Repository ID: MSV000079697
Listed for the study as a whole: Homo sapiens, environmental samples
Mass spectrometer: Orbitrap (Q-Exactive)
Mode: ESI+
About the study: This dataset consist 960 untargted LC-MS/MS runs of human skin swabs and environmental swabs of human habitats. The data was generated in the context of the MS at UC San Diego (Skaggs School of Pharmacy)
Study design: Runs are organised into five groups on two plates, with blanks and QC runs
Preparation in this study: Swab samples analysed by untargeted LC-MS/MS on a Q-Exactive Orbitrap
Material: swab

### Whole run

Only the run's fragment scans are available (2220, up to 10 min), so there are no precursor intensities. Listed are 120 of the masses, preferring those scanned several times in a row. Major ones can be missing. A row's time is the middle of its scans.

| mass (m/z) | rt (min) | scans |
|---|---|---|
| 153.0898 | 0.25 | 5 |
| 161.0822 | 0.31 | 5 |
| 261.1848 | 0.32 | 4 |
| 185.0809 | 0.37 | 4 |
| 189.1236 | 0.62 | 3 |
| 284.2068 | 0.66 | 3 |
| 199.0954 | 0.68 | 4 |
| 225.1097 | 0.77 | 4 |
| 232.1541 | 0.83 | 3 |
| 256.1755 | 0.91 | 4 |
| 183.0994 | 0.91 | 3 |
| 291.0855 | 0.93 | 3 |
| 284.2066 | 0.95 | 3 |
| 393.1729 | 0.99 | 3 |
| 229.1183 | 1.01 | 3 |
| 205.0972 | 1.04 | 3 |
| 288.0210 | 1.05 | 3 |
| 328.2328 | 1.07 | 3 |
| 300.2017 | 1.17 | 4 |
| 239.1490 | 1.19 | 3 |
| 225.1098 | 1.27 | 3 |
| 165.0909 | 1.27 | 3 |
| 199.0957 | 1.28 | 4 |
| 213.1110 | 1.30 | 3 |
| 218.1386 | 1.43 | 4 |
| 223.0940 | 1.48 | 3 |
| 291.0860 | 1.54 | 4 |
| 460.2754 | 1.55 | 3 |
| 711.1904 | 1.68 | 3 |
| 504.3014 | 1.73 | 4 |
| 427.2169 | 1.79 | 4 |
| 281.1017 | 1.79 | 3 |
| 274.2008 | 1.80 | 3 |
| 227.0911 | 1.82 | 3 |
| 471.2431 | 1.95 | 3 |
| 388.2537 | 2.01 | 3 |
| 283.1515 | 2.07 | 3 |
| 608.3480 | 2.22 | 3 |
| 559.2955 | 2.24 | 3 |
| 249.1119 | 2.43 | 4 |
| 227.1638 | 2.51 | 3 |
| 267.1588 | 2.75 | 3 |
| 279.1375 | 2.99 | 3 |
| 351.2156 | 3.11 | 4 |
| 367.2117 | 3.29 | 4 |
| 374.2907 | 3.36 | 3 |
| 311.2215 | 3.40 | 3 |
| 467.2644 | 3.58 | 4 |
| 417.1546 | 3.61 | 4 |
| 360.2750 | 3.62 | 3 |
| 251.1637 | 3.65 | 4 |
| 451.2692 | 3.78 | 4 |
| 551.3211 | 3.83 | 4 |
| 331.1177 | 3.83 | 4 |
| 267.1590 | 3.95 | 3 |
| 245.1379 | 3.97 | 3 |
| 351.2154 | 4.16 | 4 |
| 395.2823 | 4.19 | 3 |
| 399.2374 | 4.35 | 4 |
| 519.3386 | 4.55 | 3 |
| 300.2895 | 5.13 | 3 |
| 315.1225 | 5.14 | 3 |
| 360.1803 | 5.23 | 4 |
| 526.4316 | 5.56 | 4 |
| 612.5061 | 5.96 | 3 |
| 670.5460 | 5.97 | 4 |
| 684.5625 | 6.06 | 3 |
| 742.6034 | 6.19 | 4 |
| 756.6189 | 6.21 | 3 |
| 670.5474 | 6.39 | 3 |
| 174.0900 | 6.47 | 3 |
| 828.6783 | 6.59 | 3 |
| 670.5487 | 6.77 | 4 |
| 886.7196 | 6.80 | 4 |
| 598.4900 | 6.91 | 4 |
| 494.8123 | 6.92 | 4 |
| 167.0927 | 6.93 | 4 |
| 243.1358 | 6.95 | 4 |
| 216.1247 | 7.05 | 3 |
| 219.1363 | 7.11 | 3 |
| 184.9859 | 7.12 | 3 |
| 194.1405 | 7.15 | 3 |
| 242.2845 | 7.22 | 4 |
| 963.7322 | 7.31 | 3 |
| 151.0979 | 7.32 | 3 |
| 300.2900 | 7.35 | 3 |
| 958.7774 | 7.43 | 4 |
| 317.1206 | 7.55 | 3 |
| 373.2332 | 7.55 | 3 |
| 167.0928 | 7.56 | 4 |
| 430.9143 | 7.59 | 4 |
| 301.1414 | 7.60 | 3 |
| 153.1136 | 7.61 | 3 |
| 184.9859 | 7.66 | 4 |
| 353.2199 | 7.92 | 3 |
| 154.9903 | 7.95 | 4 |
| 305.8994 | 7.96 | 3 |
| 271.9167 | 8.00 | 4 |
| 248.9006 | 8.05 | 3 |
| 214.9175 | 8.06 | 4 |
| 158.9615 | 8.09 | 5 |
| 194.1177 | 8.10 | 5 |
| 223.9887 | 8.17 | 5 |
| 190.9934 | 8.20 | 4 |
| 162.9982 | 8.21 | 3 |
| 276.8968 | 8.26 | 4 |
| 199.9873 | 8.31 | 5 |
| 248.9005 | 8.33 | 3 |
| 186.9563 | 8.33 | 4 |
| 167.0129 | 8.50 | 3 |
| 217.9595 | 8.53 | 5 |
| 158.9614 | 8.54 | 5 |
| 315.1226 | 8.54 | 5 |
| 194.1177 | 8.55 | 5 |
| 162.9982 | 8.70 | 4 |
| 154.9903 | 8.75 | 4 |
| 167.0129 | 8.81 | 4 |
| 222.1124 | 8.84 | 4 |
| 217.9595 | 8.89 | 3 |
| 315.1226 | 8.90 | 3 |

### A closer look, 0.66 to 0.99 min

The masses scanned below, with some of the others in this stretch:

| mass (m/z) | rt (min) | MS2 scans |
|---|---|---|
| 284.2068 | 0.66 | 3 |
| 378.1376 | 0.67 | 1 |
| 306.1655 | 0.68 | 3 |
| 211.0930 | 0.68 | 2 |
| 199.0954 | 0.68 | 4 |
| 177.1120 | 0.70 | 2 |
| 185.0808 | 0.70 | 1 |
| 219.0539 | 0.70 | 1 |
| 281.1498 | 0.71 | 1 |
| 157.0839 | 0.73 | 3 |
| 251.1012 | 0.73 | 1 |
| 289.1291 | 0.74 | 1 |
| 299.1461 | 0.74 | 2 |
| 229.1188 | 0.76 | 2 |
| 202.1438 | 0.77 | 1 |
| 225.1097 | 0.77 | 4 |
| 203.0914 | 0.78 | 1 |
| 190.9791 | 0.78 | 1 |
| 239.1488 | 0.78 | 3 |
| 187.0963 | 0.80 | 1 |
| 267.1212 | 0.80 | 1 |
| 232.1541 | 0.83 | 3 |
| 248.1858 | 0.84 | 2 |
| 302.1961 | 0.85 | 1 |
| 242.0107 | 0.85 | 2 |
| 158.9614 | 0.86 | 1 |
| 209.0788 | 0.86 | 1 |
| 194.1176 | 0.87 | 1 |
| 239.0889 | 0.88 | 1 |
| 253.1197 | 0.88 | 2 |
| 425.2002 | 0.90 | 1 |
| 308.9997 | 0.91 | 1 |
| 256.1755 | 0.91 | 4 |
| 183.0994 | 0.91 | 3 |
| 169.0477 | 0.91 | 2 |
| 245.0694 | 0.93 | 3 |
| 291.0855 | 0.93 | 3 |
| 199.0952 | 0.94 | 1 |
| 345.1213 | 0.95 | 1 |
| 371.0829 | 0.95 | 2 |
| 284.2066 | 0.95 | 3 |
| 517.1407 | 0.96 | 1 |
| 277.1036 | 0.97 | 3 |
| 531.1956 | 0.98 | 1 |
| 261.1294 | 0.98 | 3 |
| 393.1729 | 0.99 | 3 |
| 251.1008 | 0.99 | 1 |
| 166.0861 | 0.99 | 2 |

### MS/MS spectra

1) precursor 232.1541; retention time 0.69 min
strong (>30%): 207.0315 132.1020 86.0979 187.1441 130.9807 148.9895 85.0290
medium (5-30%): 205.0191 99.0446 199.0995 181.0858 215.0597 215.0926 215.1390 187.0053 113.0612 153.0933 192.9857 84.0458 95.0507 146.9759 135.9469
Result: Ion formula probably C11H22NO4+. Some main peaks are unassigned, so the spectrum may be mixed.

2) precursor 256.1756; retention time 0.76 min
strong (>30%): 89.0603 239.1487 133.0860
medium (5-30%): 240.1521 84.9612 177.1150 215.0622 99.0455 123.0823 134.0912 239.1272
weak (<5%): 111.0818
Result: Ion formula probably C10H26NO6+. This scan alone may not settle the call.
Chance of each structure for C10H22O6 [M+NH4]+: pentaethylene glycol, OCCOCCOCCOCCOCCO 0.14; none of these 0.86
Peak assignments: 89.0603 C4H9O2+; 133.0860 C6H13O3+; 239.1487 C10H23O6+ loss of NH3

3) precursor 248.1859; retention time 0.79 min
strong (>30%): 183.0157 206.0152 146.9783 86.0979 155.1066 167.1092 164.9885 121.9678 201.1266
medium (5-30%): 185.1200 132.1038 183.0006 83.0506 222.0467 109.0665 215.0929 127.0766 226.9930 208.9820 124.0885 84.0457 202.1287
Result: Ion formula probably C12H26NO4+. This scan alone may not settle the call. Some main peaks are unassigned, so the spectrum may be mixed.

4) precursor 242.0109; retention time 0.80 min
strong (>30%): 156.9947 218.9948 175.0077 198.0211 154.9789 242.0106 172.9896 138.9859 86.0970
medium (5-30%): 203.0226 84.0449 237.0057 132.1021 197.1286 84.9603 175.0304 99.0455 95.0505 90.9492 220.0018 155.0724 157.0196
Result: Reads as iron adduct ion (FeC8H12NO4+).

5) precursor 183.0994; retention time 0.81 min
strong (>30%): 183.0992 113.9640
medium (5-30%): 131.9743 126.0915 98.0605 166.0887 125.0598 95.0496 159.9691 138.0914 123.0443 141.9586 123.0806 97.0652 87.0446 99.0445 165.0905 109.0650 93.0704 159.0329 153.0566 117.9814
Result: The ion is C6H11N6O+.

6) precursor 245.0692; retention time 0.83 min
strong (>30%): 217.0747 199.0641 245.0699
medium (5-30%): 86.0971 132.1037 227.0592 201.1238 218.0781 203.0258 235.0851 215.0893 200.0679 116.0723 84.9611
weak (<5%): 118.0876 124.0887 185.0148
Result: Reads as metal adduct ion. This scan alone may not settle the call.

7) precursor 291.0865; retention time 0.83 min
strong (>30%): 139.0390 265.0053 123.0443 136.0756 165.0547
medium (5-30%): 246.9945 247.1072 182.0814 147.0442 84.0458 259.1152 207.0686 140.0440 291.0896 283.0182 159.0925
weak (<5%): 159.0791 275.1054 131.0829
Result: Likely epicatechin, Oc1cc(O)c2c(c1)OC(c1ccc(O)c(O)c1)C(O)C2 (C15H14O6, [M+H]+).

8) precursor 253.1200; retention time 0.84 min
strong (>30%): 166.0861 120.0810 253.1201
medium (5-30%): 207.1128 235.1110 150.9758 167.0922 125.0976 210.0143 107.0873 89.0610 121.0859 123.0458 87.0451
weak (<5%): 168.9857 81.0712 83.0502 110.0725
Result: Neutral losses: H2O to 235.1110. Fragments with one fitting formula: 120.0810 C8H10N+. Often a marker: 120.0810 (phenylalanine immonium); isomers are possible.

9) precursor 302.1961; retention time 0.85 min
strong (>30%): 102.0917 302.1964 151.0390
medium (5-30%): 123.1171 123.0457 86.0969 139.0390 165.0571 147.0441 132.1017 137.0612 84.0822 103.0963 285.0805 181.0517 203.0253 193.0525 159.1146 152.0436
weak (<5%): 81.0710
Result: Tentatively CC1(C)CC(OC(=O)CCC(=O)O)CC(C)(C)N1CCO (C15H27NO5, [M+H]+).
Chance of each structure for C15H27NO5 [M+H]+: CC1(C)CC(OC(=O)CCC(=O)O)CC(C)(C)N1CCO 0.69; none of these 0.31
Peak assignments: 81.0710 C6H9+; 86.0969 C5H12N+; 102.0917 C5H12NO+; 123.1171 C9H15+; 132.1017 C6H14NO2+; 139.0390 C7H7O3+; 147.0441 C9H7O2+; 151.0390 C8H7O3+; 302.1964 C15H28NO5+ precursor

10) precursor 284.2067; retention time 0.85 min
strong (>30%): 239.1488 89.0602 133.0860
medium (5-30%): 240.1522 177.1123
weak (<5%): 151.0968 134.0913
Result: Tentatively 3,6,9,12,15-Pentaoxaheptadecan-1-ol, CCOCCOCCOCCOCCOCCO (C12H26O6, [M+NH4]+).
Chance of each structure for C12H26O6 [M+NH4]+: 3,6,9,12,15-Pentaoxaheptadecan-1-ol, CCOCCOCCOCCOCCOCCO 0.55; none of these 0.45
Peak assignments: 89.0602 C4H9O2+; 133.0860 C6H13O3+; 151.0968 C6H15O4+; 239.1488 C10H23O6+ loss of C2H7N

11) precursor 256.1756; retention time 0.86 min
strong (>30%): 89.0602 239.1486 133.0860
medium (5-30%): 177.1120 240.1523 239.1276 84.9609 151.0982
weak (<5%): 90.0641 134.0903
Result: Ion formula probably C10H26NO6+. This scan alone may not settle the call.
Chance of each structure for C10H22O6 [M+NH4]+: pentaethylene glycol, OCCOCCOCCOCCOCCO 0.14; none of these 0.86
Peak assignments: 89.0602 C4H9O2+; 133.0860 C6H13O3+; 177.1120 C8H17O4+; 239.1486 C10H23O6+ loss of NH3

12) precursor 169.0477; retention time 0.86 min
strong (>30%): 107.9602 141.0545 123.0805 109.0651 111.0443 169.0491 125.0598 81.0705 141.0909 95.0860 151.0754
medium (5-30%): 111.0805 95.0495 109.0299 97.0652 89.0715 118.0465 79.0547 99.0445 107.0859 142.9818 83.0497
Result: Fragments with one fitting formula: 125.0598 C7H9O2+, 99.0445 C5H7O2+, 97.0652 C6H9O+, 89.0715 C3H9N2O+, 83.0497 C5H7O+.

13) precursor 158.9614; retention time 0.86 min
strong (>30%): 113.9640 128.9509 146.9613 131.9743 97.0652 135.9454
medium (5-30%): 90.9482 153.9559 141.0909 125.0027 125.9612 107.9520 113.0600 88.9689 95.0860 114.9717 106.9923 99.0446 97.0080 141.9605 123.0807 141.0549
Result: Reads as salt cluster ion.

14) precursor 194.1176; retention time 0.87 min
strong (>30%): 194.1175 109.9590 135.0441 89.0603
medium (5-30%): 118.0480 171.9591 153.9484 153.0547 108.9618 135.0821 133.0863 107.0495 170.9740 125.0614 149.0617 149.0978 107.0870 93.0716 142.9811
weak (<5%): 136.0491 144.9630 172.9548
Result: The ion is C11H16NO2+.

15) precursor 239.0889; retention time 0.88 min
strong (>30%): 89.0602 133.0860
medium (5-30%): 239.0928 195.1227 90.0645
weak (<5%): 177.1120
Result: C10H16NaO5+; most likely C10H16O5 as [M+Na]+. No structure assigned. This scan alone may not settle the call.
Peak assignments: 89.0602 C4H9O2+; 133.0860 C6H13O3+

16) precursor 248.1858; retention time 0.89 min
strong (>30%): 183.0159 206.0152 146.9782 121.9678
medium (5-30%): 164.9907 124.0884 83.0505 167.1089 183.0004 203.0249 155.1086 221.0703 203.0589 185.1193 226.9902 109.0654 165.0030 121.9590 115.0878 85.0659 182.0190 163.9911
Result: Ion formula probably C12H26NO4+. This scan alone may not settle the call. Some main peaks are unassigned, so the spectrum may be mixed.

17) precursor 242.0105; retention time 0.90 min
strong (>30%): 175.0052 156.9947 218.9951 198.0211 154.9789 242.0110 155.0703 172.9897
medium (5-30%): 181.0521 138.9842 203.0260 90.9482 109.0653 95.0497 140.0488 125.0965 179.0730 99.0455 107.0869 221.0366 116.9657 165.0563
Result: Reads as iron adduct ion (FeC8H12NO4+).

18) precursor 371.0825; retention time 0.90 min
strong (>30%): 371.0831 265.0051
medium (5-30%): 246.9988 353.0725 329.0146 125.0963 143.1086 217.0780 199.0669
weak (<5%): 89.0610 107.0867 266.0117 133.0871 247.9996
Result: Tentative formulas, best first: C19H13F2N2O4+, score 0.68. Top candidate: [M+H]+ of C19H12F2N2O4. If C19H13F2N2O4+: assigned product ions: 353.0725 C19H11F2N2O3+, 199.0669 C12H8FN2+. Neutral losses: H2O to 353.0725.

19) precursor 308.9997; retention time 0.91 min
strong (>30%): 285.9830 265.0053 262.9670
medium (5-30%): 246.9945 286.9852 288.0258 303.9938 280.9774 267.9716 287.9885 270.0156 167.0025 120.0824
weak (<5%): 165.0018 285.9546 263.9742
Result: Reads as iron adduct ion (FeC11H13N2O3S+).

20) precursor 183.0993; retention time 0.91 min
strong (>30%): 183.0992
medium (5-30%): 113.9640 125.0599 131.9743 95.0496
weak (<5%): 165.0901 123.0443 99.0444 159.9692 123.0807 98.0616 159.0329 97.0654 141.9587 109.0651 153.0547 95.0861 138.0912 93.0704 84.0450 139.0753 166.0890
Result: Neutral losses: H2O to 165.0901. Fragments with one fitting formula: 125.0599 C7H9O2+, 123.0443 C7H7O2+, 109.0651 C7H9O+.

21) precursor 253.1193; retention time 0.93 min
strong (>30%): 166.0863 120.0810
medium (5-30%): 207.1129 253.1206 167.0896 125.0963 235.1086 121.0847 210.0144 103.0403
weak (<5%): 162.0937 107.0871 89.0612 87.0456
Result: Likely Ser-phe, NC(CO)C(=O)NC(Cc1ccccc1)C(=O)O or a close isomer (C12H16N2O4, [M+H]+). Class: Carboxylic acids and derivatives.
Peak assignments: 120.0810 C8H10N+; 125.0963 C8H13O+; 166.0863 C9H12NO2+ loss of C3H5NO2; 207.1129 C11H15N2O2+ loss of CH2O2; 235.1086 C12H15N2O3+ loss of H2O; 253.1206 C12H17N2O4+ precursor

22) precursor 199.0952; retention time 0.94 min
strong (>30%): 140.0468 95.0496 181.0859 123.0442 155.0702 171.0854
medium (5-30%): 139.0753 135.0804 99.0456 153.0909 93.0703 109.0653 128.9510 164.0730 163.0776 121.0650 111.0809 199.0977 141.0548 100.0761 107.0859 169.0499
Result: Neutral losses: H2O to 181.0859, CH2O2 to 153.0909, C2H4O2 to 139.0753, CH2O2 + H2O to 135.0804. Fragments with one fitting formula: 141.0548 C7H9O3+, 123.0442 C7H7O2+, 121.0650 C8H9O+, 111.0809 C7H11O+, 109.0653 C7H9O+, 107.0859 C8H11+, 95.0496 C6H7O+, 93.0703 C7H9+.

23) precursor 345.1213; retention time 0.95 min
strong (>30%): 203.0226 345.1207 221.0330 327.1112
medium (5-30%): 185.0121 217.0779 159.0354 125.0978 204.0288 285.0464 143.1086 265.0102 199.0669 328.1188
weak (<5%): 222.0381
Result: Tentative formulas, best first: C14H22N2O6P+, score 0.58. Top candidate: [M+H]+ of C14H21N2O6P. If C14H22N2O6P+: assigned ions: 327.1112 C14H20N2O5P+, 221.0330 C6H10N2O5P+, 203.0226 C6H8N2O4P+, 185.0121 C6H6N2O3P+. Neutral losses: H2O to 327.1112.

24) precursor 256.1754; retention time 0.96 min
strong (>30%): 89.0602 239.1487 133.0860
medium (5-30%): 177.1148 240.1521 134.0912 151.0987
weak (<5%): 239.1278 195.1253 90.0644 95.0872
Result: Ion formula probably C10H26NO6+. This scan alone may not settle the call.
Chance of each structure for C10H22O6 [M+NH4]+: pentaethylene glycol, OCCOCCOCCOCCOCCO 0.14; none of these 0.86
Peak assignments: 89.0602 C4H9O2+; 133.0860 C6H13O3+; 239.1487 C10H23O6+ loss of NH3

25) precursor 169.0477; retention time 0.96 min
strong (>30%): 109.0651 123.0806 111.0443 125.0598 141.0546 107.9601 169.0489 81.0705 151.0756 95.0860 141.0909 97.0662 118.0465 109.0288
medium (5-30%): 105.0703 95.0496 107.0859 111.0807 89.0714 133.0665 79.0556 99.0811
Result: Fragments with one fitting formula: 141.0546 C7H9O3+, 125.0598 C7H9O2+, 89.0714 C3H9N2O+.

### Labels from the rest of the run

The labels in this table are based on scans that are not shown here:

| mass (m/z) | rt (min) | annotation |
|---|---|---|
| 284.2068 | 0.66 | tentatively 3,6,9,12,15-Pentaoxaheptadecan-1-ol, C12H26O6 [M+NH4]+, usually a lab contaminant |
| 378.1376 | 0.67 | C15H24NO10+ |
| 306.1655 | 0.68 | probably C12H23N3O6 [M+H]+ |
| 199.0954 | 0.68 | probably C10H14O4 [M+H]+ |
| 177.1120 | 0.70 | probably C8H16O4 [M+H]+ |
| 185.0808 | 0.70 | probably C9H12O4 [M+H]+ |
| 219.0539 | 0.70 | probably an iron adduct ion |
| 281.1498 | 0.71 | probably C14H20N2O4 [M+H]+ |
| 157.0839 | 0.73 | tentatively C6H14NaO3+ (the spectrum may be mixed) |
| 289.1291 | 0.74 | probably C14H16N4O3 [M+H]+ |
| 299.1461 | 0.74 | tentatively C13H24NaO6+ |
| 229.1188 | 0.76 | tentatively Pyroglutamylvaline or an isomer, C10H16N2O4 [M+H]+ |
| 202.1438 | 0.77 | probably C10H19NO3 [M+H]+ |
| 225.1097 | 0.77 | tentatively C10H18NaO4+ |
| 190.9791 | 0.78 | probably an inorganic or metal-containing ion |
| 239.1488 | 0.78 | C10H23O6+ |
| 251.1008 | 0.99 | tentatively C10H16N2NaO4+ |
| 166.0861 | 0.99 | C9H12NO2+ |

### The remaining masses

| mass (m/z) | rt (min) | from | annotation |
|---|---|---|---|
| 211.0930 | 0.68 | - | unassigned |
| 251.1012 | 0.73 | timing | probably [M+Na]+ of the molecule that gives 229.1188 (tentatively Pyroglutamylvaline or an isomer) |
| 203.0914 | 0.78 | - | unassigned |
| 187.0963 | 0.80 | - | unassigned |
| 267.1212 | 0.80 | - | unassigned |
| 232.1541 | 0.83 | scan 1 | tentatively C11H22NO4+ (the spectrum may be mixed) |
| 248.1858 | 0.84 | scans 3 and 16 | tentatively C12H26NO4+ (the spectrum may be mixed) |
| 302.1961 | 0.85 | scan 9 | tentatively CC1(C)CC(OC(=O)CCC(=O)O)CC(C)(C)N1CCO, C15H27NO5 [M+H]+, usually a lab contaminant |
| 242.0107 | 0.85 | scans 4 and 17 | probably an iron adduct ion |
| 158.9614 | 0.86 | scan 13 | probably a salt cluster ion |
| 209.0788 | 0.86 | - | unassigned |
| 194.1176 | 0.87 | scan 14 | probably C11H16NO2+ |
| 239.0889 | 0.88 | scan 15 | probably C10H16O5 [M+Na]+ |
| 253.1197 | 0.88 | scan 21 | likely Ser-phe or an isomer, C12H16N2O4 [M+H]+ |
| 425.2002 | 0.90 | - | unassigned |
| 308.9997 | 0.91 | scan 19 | probably an iron adduct ion |
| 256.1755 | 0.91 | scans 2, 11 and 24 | tentatively C10H26NO6+ |
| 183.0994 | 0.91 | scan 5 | probably C6H11N6O+ |
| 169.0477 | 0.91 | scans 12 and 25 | unassigned |
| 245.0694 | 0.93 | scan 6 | probably a metal adduct ion |
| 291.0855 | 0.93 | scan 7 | likely epicatechin, C15H14O6 [M+H]+ |
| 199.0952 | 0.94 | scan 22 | unassigned |
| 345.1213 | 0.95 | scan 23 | unassigned |
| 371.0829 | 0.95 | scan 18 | unassigned |
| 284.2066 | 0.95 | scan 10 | tentatively 3,6,9,12,15-Pentaoxaheptadecan-1-ol, C12H26O6 [M+NH4]+, usually a lab contaminant |
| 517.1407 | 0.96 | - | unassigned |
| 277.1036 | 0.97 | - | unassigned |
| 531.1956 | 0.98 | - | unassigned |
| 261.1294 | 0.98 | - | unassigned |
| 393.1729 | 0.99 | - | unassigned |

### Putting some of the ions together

- At 0.76 min, 2 masses probably come from one molecule, tentatively Pyroglutamylvaline or an isomer (C10H16N2O4): 229.1188 [M+H]+ and 251.1012 [M+Na]+.